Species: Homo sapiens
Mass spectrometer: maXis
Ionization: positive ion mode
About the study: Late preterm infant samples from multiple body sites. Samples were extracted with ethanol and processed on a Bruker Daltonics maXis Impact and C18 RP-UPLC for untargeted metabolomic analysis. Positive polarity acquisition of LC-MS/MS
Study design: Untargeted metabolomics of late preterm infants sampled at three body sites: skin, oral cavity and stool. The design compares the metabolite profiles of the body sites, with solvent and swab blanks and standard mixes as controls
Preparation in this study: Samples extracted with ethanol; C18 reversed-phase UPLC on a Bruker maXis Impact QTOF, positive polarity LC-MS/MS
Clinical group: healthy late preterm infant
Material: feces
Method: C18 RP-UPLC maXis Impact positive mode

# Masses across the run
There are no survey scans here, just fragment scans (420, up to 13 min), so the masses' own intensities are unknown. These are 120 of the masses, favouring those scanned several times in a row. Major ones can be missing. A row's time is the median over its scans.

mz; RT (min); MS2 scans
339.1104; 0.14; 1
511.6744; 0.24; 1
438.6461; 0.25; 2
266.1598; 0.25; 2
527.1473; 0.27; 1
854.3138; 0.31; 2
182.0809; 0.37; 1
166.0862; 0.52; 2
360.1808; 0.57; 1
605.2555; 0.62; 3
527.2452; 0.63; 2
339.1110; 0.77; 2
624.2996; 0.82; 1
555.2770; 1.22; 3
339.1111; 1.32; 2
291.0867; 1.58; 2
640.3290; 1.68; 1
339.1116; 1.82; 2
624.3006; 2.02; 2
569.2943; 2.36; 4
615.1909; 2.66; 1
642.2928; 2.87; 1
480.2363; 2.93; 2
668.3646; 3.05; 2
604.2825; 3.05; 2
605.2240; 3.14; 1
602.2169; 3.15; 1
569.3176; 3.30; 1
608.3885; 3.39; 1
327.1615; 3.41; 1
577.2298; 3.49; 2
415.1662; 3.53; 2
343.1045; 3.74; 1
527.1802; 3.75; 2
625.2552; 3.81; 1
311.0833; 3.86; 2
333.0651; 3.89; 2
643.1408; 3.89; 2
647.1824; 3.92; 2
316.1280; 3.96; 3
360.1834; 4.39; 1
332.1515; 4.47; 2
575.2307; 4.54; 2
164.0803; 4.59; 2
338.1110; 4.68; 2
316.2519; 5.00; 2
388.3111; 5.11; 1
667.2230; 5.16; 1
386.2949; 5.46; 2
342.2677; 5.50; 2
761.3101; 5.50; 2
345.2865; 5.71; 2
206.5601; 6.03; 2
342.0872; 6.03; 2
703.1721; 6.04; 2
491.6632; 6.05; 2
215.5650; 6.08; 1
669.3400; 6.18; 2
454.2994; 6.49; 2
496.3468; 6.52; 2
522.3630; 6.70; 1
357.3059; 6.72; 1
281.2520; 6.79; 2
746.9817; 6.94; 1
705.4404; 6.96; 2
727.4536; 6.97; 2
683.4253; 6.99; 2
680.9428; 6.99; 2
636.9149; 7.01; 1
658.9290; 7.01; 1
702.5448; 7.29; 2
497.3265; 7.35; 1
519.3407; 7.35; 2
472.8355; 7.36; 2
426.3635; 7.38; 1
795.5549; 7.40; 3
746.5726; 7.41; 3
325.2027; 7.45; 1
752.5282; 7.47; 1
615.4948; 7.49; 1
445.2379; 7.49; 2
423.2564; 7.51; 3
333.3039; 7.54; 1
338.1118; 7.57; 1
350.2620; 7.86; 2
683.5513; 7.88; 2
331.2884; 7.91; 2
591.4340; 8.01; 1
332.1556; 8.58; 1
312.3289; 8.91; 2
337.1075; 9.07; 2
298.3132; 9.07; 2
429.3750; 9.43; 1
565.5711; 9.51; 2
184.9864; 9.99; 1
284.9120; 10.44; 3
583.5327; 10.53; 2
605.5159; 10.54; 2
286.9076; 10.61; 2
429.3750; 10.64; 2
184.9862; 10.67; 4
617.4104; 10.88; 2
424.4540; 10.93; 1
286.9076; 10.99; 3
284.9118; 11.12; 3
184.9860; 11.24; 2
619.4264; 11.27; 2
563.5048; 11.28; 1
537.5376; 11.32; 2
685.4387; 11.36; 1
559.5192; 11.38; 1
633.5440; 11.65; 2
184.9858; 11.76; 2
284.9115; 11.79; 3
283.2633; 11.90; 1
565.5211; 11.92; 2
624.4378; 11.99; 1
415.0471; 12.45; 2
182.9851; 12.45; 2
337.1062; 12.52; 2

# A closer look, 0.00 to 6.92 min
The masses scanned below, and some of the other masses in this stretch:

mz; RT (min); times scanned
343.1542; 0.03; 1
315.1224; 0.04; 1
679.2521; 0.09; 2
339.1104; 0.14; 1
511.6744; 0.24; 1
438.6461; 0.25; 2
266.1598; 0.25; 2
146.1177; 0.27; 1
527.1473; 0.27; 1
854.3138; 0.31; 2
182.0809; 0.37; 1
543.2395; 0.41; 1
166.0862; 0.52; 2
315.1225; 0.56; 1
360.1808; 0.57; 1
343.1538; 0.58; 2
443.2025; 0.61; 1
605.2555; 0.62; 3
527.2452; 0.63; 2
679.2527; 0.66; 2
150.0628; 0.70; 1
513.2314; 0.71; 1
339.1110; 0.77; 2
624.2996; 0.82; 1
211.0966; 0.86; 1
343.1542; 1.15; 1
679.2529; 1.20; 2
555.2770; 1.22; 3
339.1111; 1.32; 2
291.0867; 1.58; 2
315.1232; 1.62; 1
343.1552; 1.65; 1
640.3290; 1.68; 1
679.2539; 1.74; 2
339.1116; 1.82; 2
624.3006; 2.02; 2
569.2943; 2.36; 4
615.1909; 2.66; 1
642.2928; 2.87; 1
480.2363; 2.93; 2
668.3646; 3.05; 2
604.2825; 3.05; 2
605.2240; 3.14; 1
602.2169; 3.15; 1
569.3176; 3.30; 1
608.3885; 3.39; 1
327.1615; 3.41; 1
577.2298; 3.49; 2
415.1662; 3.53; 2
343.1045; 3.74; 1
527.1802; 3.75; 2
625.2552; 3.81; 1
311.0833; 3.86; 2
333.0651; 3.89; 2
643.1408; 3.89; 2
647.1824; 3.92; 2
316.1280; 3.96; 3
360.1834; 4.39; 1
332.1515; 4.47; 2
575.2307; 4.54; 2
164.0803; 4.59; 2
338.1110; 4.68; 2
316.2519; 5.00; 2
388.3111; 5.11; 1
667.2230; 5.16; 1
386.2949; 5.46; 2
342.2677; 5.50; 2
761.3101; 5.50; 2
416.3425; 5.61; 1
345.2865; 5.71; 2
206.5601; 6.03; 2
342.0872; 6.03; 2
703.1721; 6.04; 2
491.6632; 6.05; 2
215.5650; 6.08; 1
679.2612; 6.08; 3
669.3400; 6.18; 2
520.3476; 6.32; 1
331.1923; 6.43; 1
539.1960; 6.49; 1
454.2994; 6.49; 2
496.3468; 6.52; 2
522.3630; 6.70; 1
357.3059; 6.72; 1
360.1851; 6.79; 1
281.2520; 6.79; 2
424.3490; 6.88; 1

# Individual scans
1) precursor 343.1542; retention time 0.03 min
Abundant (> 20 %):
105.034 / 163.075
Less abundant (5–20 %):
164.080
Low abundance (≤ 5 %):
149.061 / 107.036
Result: Tentatively Di(propylene glycol) dibenzoate, CC(COCC(C)OC(=O)c1ccccc1)OC(=O)c1ccccc1 (C20H22O5, [M+H]+). Estimated probability 0.60. Likely class: Benzene and substituted derivatives.
Chance of each structure for C20H22O5 [M+H]+: Di(propylene glycol) dibenzoate, CC(COCC(C)OC(=O)c1ccccc1)OC(=O)c1ccccc1: 0.60 | 2-(2-benzoyloxypropoxy)propyl benzoate, CC(COC(=O)c1ccccc1)OCC(C)OC(=O)c1ccccc1: 0.11 | 3-(3-benzoyloxypropoxy)propyl benzoate, O=C(OCCCOCCCOC(=O)c1ccccc1)c1ccccc1: 0.10 | 2-(1-benzoyloxypropan-2-yloxy)propyl benzoate, CC(COC(=O)c1ccccc1)OC(C)COC(=O)c1ccccc1: 0.09 | not listed: 0.10
Annotated peaks: 105.034 C7H5O+ | 163.075 C10H11O2+

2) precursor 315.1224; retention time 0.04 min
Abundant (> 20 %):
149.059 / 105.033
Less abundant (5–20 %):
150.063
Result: Tentatively Diethylene glycol dibenzoate, O=C(OCCOCCOC(=O)c1ccccc1)c1ccccc1 (C18H18O5, [M+H]+). Estimated probability 0.56.
Chance of each structure for C18H18O5 [M+H]+: Diethylene glycol dibenzoate, O=C(OCCOCCOC(=O)c1ccccc1)c1ccccc1: 0.56 | not listed: 0.44
Annotated peaks: 105.033 C7H5O+ | 149.059 C9H9O2+

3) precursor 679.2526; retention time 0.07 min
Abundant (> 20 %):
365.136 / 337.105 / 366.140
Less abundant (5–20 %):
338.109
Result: Tentative formulas, best first: C40H39O10+, score 0.13. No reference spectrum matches.

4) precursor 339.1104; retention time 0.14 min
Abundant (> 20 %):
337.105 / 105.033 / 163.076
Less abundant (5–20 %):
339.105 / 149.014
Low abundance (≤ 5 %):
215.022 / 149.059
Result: Likely Diethylene glycol dibenzoate, O=C(OCCOCCOC(=O)c1ccccc1)c1ccccc1 (C18H18O5, [M+Na]+). What was isolated is the M+2 isotope of that ion. Estimated probability 0.70.

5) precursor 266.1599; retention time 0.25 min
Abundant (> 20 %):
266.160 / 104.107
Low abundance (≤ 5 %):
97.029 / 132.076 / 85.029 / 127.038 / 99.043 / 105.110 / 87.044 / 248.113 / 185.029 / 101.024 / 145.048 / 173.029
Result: Ion formula probably C11H24NO6+. Estimated probability 0.81.
Annotated peaks: 85.029 C4H5O2+ | 87.044 C4H7O2+ | 97.029 C5H5O2+ | 99.043 C5H7O2+ | 104.107 C5H14NO+ | 127.038 C6H7O3+ | 266.160 C11H24NO6+ precursor

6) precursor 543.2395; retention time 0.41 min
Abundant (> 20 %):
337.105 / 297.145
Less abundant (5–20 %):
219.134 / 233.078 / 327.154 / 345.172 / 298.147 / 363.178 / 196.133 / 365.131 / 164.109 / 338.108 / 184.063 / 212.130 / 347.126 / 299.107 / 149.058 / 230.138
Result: Losses from the precursor: C6H12O6 to 363.178, C12H20O10 to 219.134. No formula scored well. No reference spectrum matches.

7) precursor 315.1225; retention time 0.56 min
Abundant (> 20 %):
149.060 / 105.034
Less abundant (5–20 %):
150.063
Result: Tentatively Diethylene glycol dibenzoate, O=C(OCCOCCOC(=O)c1ccccc1)c1ccccc1 (C18H18O5, [M+H]+). Estimated probability 0.56.
Chance of each structure for C18H18O5 [M+H]+: Diethylene glycol dibenzoate, O=C(OCCOCCOC(=O)c1ccccc1)c1ccccc1: 0.56 | not listed: 0.44
Annotated peaks: 105.034 C7H5O+ | 149.060 C9H9O2+

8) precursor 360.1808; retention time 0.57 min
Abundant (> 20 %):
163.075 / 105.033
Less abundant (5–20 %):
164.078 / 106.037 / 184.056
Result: Tentatively Di(propylene glycol) dibenzoate, CC(COCC(C)OC(=O)c1ccccc1)OC(=O)c1ccccc1 (C20H22O5, [M+NH4]+). Estimated probability 0.63. Likely class: Benzene and substituted derivatives.
Chance of each structure for C20H22O5 [M+NH4]+: Di(propylene glycol) dibenzoate, CC(COCC(C)OC(=O)c1ccccc1)OC(=O)c1ccccc1: 0.63 | 2-(2-benzoyloxypropoxy)propyl benzoate, CC(COC(=O)c1ccccc1)OCC(C)OC(=O)c1ccccc1: 0.14 | 2-(1-benzoyloxypropan-2-yloxy)propyl benzoate, CC(COC(=O)c1ccccc1)OC(C)COC(=O)c1ccccc1: 0.06 | 3-(3-benzoyloxypropoxy)propyl benzoate, O=C(OCCCOCCCOC(=O)c1ccccc1)c1ccccc1: 0.04 | not listed: 0.13
Annotated peaks: 105.033 C7H5O+ | 163.075 C10H11O2+

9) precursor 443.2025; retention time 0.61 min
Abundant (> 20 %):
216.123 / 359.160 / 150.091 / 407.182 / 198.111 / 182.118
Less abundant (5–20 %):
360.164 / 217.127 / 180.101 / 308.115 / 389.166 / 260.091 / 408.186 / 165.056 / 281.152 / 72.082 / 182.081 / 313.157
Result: Ion C20H31N2O9+, likely [M+H]+ of C20H30N2O9; structure open. Estimated probability 0.83. Likely class: Carboxylic acids and derivatives.
Chance of each structure for C20H30N2O9 [M+H]+: CC(C)C(NCC1(O)OCC(O)C(O)C1O)C(=O)NC(Cc1ccc(O)cc1)C(=O)O: 0.18 | CC(C)C(NCC(=O)C(O)C(O)C(O)CO)C(=O)NC(Cc1ccc(O)cc1)C(=O)O (in silico): 0.10 | not listed: 0.72
Annotated peaks: 72.082 C4H10N+ | 150.091 C9H12NO+ | 165.056 C9H9O3+ | 180.101 C10H14NO2+ | 182.081 C9H12NO3+ | 182.118 C10H16NO2+ | 198.111 C10H16NO3+ | 216.123 C10H18NO4+ | 308.115 C15H18NO6+ | 313.157 C18H21N2O3+ | 359.160 C19H23N2O5+ | 407.182 C20H27N2O7+ (2 H2O lost)

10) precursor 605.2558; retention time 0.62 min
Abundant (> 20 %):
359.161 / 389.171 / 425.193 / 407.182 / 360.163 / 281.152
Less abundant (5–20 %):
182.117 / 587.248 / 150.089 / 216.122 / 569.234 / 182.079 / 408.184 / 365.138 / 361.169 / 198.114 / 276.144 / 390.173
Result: Ion C26H41N2O14+, likely [M+H]+ of C26H40N2O14; structure open. Estimated probability 0.80.
Chance of each structure for C26H40N2O14 [M+H]+: CC(C)C(NCC1(O)OCC(O)C(OC2OC(CO)C(O)C(O)C2O)C1O)C(=O)NC(Cc1ccc(O)cc1)C(=O)O (in silico): 0.13 | CC(C)C(NCC(=O)C(O)C(OC1OC(CO)C(O)C(O)C1O)C(O)CO)C(=O)NC(Cc1ccc(O)cc1)C(=O)O (in silico): 0.04 | not listed: 0.83
Annotated peaks: 182.117 C10H16NO2+ | 198.114 C10H16NO3+ | 216.122 C10H18NO4+ | 276.144 C12H22NO6+ | 425.193 C20H29N2O8+ | 569.234 C26H37N2O12+ (2 H2O lost) | 587.248 C26H39N2O13+ (H2O lost)

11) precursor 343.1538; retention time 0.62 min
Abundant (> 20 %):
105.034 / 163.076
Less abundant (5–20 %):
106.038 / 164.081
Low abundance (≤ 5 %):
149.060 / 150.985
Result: Tentatively Di(propylene glycol) dibenzoate, CC(COCC(C)OC(=O)c1ccccc1)OC(=O)c1ccccc1 (C20H22O5, [M+H]+). Estimated probability 0.61. Likely class: Benzene and substituted derivatives.
Chance of each structure for C20H22O5 [M+H]+: Di(propylene glycol) dibenzoate, CC(COCC(C)OC(=O)c1ccccc1)OC(=O)c1ccccc1: 0.61 | 2-(2-benzoyloxypropoxy)propyl benzoate, CC(COC(=O)c1ccccc1)OCC(C)OC(=O)c1ccccc1: 0.11 | 3-(3-benzoyloxypropoxy)propyl benzoate, O=C(OCCCOCCCOC(=O)c1ccccc1)c1ccccc1: 0.10 | 2-(1-benzoyloxypropan-2-yloxy)propyl benzoate, CC(COC(=O)c1ccccc1)OC(C)COC(=O)c1ccccc1: 0.09 | not listed: 0.09
Annotated peaks: 105.034 C7H5O+ | 149.060 C9H9O2+ | 163.076 C10H11O2+

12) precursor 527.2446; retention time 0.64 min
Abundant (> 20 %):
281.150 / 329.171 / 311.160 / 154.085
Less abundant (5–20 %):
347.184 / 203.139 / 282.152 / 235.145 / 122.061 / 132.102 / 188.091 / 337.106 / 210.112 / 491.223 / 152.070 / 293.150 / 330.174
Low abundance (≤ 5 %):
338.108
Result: Ion C21H39N2O13+, likely [M+H]+ of C21H38N2O13; structure open. Estimated probability 0.76.
Annotated peaks: 122.061 C7H8NO+ | 132.102 C6H14NO2+ | 152.070 C8H10NO2+ | 154.085 C8H12NO2+ | 188.091 C8H14NO4+ | 203.139 C9H19N2O3+ | 210.112 C11H16NO3+ | 235.145 C13H19N2O2+ | 281.150 C14H21N2O4+ | 337.106 C8H21N2O12+ | 338.108 C12H20NO10+ | 347.184 C15H27N2O7+ | 491.223 C21H35N2O11+ (2 H2O lost)

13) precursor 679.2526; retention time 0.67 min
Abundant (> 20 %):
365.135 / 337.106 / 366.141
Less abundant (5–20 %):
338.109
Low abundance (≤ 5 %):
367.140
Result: Tentative formulas, best first: C40H39O10+, score 0.14. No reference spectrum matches.

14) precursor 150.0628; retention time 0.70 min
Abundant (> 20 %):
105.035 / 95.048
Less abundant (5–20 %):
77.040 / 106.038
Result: Composition C9H9O2+; not identified further. What was isolated is the M+1 isotope of that ion. Estimated probability 0.97.

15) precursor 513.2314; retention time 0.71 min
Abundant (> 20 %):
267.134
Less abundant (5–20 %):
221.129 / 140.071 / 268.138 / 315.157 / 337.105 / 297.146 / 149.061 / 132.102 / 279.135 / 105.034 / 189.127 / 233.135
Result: Ion C20H37N2O13+, likely [M+H]+ of C20H36N2O13; structure open. Estimated probability 0.74.
Annotated peaks: 105.034 C7H5O+ | 132.102 C6H14NO2+ | 140.071 C7H10NO2+ | 149.061 C9H9O2+ | 189.127 C13H17O+ | 221.129 C12H17N2O2+ | 233.135 C18H17+ | 267.134 C13H19N2O4+ | 279.135 C14H19N2O4+

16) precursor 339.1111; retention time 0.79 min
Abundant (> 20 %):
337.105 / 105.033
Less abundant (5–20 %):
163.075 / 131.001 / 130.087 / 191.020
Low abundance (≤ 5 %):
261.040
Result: Tentatively Diethylene glycol dibenzoate, O=C(OCCOCCOC(=O)c1ccccc1)c1ccccc1 (C18H18O5, [M+Na]+). What was isolated is the M+2 isotope of that ion. Estimated probability 0.53.

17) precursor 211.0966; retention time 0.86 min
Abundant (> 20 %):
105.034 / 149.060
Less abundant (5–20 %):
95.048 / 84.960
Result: Tentatively 2-(2-Hydroxyethoxy)ethyl benzoate, O=C(OCCOCCO)c1ccccc1 (C11H14O4, [M+H]+). Estimated probability 0.55. Likely class: Benzene and substituted derivatives.
Chance of each structure for C11H14O4 [M+H]+: 2-(2-Hydroxyethoxy)ethyl benzoate, O=C(OCCOCCO)c1ccccc1: 0.55 | not listed: 0.45
Annotated peaks: 95.048 C6H7O+ | 105.034 C7H5O+ | 149.060 C9H9O2+ (C2H6O2 lost)

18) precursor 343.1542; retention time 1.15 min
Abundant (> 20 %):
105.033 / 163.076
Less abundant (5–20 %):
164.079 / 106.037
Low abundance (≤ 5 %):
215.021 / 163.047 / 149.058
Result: Tentatively Di(propylene glycol) dibenzoate, CC(COCC(C)OC(=O)c1ccccc1)OC(=O)c1ccccc1 (C20H22O5, [M+H]+). Estimated probability 0.60. Likely class: Benzene and substituted derivatives.
Chance of each structure for C20H22O5 [M+H]+: Di(propylene glycol) dibenzoate, CC(COCC(C)OC(=O)c1ccccc1)OC(=O)c1ccccc1: 0.60 | 2-(2-benzoyloxypropoxy)propyl benzoate, CC(COC(=O)c1ccccc1)OCC(C)OC(=O)c1ccccc1: 0.11 | 3-(3-benzoyloxypropoxy)propyl benzoate, O=C(OCCCOCCCOC(=O)c1ccccc1)c1ccccc1: 0.10 | 2-(1-benzoyloxypropan-2-yloxy)propyl benzoate, CC(COC(=O)c1ccccc1)OC(C)COC(=O)c1ccccc1: 0.09 | not listed: 0.10
Annotated peaks: 105.033 C7H5O+ | 163.076 C10H11O2+

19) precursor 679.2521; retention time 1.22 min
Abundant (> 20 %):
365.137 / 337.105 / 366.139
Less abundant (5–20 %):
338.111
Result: Tentative formulas, best first: C40H39O10+, score 0.12. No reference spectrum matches.

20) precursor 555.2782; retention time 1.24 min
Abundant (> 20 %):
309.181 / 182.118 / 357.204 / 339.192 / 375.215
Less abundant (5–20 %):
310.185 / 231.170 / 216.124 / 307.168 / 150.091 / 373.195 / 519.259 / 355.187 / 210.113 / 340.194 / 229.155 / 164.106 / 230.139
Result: Losses from the precursor: C6H12O6 to 375.215, C12H20O10 to 231.170. No formula scored well. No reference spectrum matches.

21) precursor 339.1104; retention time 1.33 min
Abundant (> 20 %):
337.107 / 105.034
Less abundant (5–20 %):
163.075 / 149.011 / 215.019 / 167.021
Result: Tentatively Diethylene glycol dibenzoate, O=C(OCCOCCOC(=O)c1ccccc1)c1ccccc1 (C18H18O5, [M+Na]+). What was isolated is the M+2 isotope of that ion. Estimated probability 0.67.

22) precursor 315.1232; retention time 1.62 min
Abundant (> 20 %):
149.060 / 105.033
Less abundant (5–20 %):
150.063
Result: Tentatively Diethylene glycol dibenzoate, O=C(OCCOCCOC(=O)c1ccccc1)c1ccccc1 (C18H18O5, [M+H]+). Estimated probability 0.56.
Chance of each structure for C18H18O5 [M+H]+: Diethylene glycol dibenzoate, O=C(OCCOCCOC(=O)c1ccccc1)c1ccccc1: 0.56 | not listed: 0.44
Annotated peaks: 105.033 C7H5O+ | 149.060 C9H9O2+

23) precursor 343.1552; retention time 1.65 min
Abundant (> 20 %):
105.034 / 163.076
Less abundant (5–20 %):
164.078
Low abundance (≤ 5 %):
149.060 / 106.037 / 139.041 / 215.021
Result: Tentatively Di(propylene glycol) dibenzoate, CC(COCC(C)OC(=O)c1ccccc1)OC(=O)c1ccccc1 (C20H22O5, [M+H]+). Estimated probability 0.60. Likely class: Benzene and substituted derivatives.
Chance of each structure for C20H22O5 [M+H]+: Di(propylene glycol) dibenzoate, CC(COCC(C)OC(=O)c1ccccc1)OC(=O)c1ccccc1: 0.60 | 2-(2-benzoyloxypropoxy)propyl benzoate, CC(COC(=O)c1ccccc1)OCC(C)OC(=O)c1ccccc1: 0.11 | 3-(3-benzoyloxypropoxy)propyl benzoate, O=C(OCCCOCCCOC(=O)c1ccccc1)c1ccccc1: 0.10 | 2-(1-benzoyloxypropan-2-yloxy)propyl benzoate, CC(COC(=O)c1ccccc1)OC(C)COC(=O)c1ccccc1: 0.09 | not listed: 0.10
Annotated peaks: 105.034 C7H5O+ | 149.060 C9H9O2+ | 163.076 C10H11O2+

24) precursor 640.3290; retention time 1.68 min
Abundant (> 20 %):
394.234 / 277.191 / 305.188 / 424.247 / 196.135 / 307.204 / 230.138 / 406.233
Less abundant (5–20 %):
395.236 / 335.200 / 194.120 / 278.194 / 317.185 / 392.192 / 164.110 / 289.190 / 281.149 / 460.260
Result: Losses from the precursor: C6H12O6 to 460.260. Tentative formulas, best first: C36H50NO7S+, score 0.32; C31H50N3O9S+, score 0.13. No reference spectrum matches.

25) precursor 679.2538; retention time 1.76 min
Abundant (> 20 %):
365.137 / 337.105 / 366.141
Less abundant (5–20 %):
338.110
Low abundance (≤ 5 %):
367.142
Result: Tentative formulas, best first: C40H39O10+, score 0.16. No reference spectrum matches.

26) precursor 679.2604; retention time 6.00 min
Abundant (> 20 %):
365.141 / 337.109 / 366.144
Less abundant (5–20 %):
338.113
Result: Tentative formulas, best first: C33H43O15+, score 0.52. If right, neutral C33H42O15, [M+H]+. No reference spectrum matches.

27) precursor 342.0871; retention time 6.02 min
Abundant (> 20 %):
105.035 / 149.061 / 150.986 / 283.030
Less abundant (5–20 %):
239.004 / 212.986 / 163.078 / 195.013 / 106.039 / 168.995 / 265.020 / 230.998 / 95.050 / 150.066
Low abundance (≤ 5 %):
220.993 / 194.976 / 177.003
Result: Tentative formulas, best first: C10H21N3O6PS+, score 0.27; C11H21ClN3O5S+, score 0.25. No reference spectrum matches.

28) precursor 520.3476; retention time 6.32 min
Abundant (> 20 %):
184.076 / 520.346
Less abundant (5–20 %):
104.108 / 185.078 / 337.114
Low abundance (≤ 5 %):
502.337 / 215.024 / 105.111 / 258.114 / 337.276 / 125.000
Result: Ion C26H51NO7P+, likely [M+H]+ of C26H50NO7P; structure open. Estimated probability 0.98. Likely class: Glycerophospholipids.
Annotated peaks: 104.108 C5H14NO+ | 184.076 C12H10NO+ | 520.346 C26H51NO7P+ precursor

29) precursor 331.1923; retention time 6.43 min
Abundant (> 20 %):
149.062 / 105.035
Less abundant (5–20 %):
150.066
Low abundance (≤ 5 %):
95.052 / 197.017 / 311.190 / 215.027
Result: Ion formula probably C18H28NaO4+. Another ion of the same compound would help confirm this. Much of the strong signal is not assigned to this ion.

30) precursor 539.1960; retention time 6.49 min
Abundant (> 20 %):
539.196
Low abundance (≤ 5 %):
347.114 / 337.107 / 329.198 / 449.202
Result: Ion formula probably C27H32NaO10+. Another ion of the same compound would help confirm this. Estimated probability 0.78.

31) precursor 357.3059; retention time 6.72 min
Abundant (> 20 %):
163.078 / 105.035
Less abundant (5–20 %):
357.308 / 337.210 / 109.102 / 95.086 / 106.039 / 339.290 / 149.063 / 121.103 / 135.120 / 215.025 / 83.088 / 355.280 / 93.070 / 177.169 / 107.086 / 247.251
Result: Low-mass fragments fit 121.103 C9H13+, 95.086 C7H11+. No formula scored well. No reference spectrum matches.

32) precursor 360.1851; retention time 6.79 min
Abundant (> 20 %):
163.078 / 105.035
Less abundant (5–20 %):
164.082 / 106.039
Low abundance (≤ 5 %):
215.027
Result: No formula scored well. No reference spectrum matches.

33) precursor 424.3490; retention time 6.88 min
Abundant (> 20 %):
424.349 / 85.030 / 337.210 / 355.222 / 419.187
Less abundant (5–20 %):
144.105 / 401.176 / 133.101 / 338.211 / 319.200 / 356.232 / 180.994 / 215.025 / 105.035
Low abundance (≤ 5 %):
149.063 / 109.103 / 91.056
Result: Low-mass fragments fit 109.103 C8H13+, 85.030 C4H5O2+. No formula scored well. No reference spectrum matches.

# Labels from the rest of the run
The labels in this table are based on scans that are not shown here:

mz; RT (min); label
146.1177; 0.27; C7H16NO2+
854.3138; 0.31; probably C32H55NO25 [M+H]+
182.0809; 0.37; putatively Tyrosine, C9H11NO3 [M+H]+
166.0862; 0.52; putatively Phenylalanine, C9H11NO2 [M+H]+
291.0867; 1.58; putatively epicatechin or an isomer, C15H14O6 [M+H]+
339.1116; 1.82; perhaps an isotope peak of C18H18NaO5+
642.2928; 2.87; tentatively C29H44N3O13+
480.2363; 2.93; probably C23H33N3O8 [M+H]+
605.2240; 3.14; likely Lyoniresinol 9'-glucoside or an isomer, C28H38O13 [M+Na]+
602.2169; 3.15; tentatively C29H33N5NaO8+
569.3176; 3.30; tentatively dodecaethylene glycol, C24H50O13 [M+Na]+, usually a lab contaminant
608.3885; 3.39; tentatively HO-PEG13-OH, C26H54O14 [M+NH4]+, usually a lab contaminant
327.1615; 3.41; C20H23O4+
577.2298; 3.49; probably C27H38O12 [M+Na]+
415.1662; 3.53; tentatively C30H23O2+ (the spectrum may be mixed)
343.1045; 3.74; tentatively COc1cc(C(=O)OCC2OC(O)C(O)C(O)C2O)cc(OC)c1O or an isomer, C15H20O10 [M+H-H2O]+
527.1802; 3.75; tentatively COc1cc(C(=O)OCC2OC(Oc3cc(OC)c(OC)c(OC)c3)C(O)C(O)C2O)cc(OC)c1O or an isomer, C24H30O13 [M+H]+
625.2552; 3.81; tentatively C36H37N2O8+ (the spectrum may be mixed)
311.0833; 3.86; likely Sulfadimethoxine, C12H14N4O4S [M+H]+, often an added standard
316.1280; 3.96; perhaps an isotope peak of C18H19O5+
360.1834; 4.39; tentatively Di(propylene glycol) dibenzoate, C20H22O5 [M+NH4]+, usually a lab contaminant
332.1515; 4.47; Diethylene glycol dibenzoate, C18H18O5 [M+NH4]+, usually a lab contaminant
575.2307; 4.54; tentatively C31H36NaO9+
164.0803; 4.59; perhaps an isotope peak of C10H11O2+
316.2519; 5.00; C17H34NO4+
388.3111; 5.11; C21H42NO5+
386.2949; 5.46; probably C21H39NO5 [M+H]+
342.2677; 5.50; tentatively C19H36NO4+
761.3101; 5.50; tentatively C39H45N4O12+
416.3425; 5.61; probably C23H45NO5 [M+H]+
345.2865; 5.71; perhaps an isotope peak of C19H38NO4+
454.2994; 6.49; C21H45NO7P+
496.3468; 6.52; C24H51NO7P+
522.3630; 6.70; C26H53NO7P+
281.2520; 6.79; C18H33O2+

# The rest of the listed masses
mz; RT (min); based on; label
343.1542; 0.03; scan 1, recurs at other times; tentatively Di(propylene glycol) dibenzoate, C20H22O5 [M+H]+, usually a lab contaminant (perhaps background, or a peak's tail)
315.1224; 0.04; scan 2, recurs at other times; tentatively Diethylene glycol dibenzoate, C18H18O5 [M+H]+, usually a lab contaminant (perhaps background, or a peak's tail)
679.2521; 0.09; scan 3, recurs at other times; no label (perhaps background, or a peak's tail)
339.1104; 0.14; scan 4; perhaps an isotope peak of C18H18NaO5+
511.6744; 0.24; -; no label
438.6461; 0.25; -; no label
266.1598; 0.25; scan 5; tentatively C11H24NO6+
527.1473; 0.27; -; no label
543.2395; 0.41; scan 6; no label
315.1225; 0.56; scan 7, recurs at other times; tentatively Diethylene glycol dibenzoate, C18H18O5 [M+H]+, usually a lab contaminant (perhaps background, or a peak's tail)
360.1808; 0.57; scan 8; tentatively Di(propylene glycol) dibenzoate, C20H22O5 [M+NH4]+, usually a lab contaminant
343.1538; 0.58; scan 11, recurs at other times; tentatively Di(propylene glycol) dibenzoate, C20H22O5 [M+H]+, usually a lab contaminant (perhaps background, or a peak's tail)
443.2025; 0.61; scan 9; probably C20H30N2O9 [M+H]+
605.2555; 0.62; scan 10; probably C26H40N2O14 [M+H]+
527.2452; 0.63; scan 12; probably C21H38N2O13 [M+H]+
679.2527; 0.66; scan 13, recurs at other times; no label (perhaps background, or a peak's tail)
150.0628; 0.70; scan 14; perhaps an isotope peak of C9H9O2+
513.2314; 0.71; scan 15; probably C20H36N2O13 [M+H]+
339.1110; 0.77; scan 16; perhaps an isotope peak of C18H18NaO5+
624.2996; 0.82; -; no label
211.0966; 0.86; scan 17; tentatively 2-(2-Hydroxyethoxy)ethyl benzoate, C11H14O4 [M+H]+, usually a lab contaminant
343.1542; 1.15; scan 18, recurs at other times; tentatively Di(propylene glycol) dibenzoate, C20H22O5 [M+H]+, usually a lab contaminant (perhaps background, or a peak's tail)
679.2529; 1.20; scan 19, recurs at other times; no label (perhaps background, or a peak's tail)
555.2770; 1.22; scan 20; no label
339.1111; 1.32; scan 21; perhaps an isotope peak of C18H18NaO5+
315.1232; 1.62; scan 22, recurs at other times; tentatively Diethylene glycol dibenzoate, C18H18O5 [M+H]+, usually a lab contaminant (perhaps background, or a peak's tail)
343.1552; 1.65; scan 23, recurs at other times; tentatively Di(propylene glycol) dibenzoate, C20H22O5 [M+H]+, usually a lab contaminant (perhaps background, or a peak's tail)
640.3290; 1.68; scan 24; no label
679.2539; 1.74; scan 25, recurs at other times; no label (perhaps background, or a peak's tail)
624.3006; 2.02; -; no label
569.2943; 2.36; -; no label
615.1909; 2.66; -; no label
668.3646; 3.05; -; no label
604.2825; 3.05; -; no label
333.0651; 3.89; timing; probably [M+Na]+ of the molecule that gives 311.0833 (likely Sulfadimethoxine), often an added standard
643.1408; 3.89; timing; probably [2M+Na]+ of the molecule that gives 311.0833 (likely Sulfadimethoxine), often an added standard
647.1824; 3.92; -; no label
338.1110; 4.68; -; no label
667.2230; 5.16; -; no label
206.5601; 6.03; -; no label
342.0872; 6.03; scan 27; no label
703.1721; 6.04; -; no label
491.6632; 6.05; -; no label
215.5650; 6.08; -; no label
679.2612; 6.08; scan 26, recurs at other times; no label (perhaps background, or a peak's tail)
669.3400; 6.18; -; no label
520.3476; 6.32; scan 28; probably C26H50NO7P [M+H]+
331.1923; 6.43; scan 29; tentatively C18H28NaO4+ (the spectrum may be mixed)
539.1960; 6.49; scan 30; tentatively C27H32NaO10+
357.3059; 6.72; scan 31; no label
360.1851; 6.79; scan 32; no label
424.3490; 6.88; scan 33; no label

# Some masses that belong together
- At 3.86 min, 3 masses probably come from one molecule, likely Sulfadimethoxine (C12H14N4O4S), often an added standard: 311.0833 [M+H]+, 333.0651 [M+Na]+ and 643.1408 [2M+Na]+.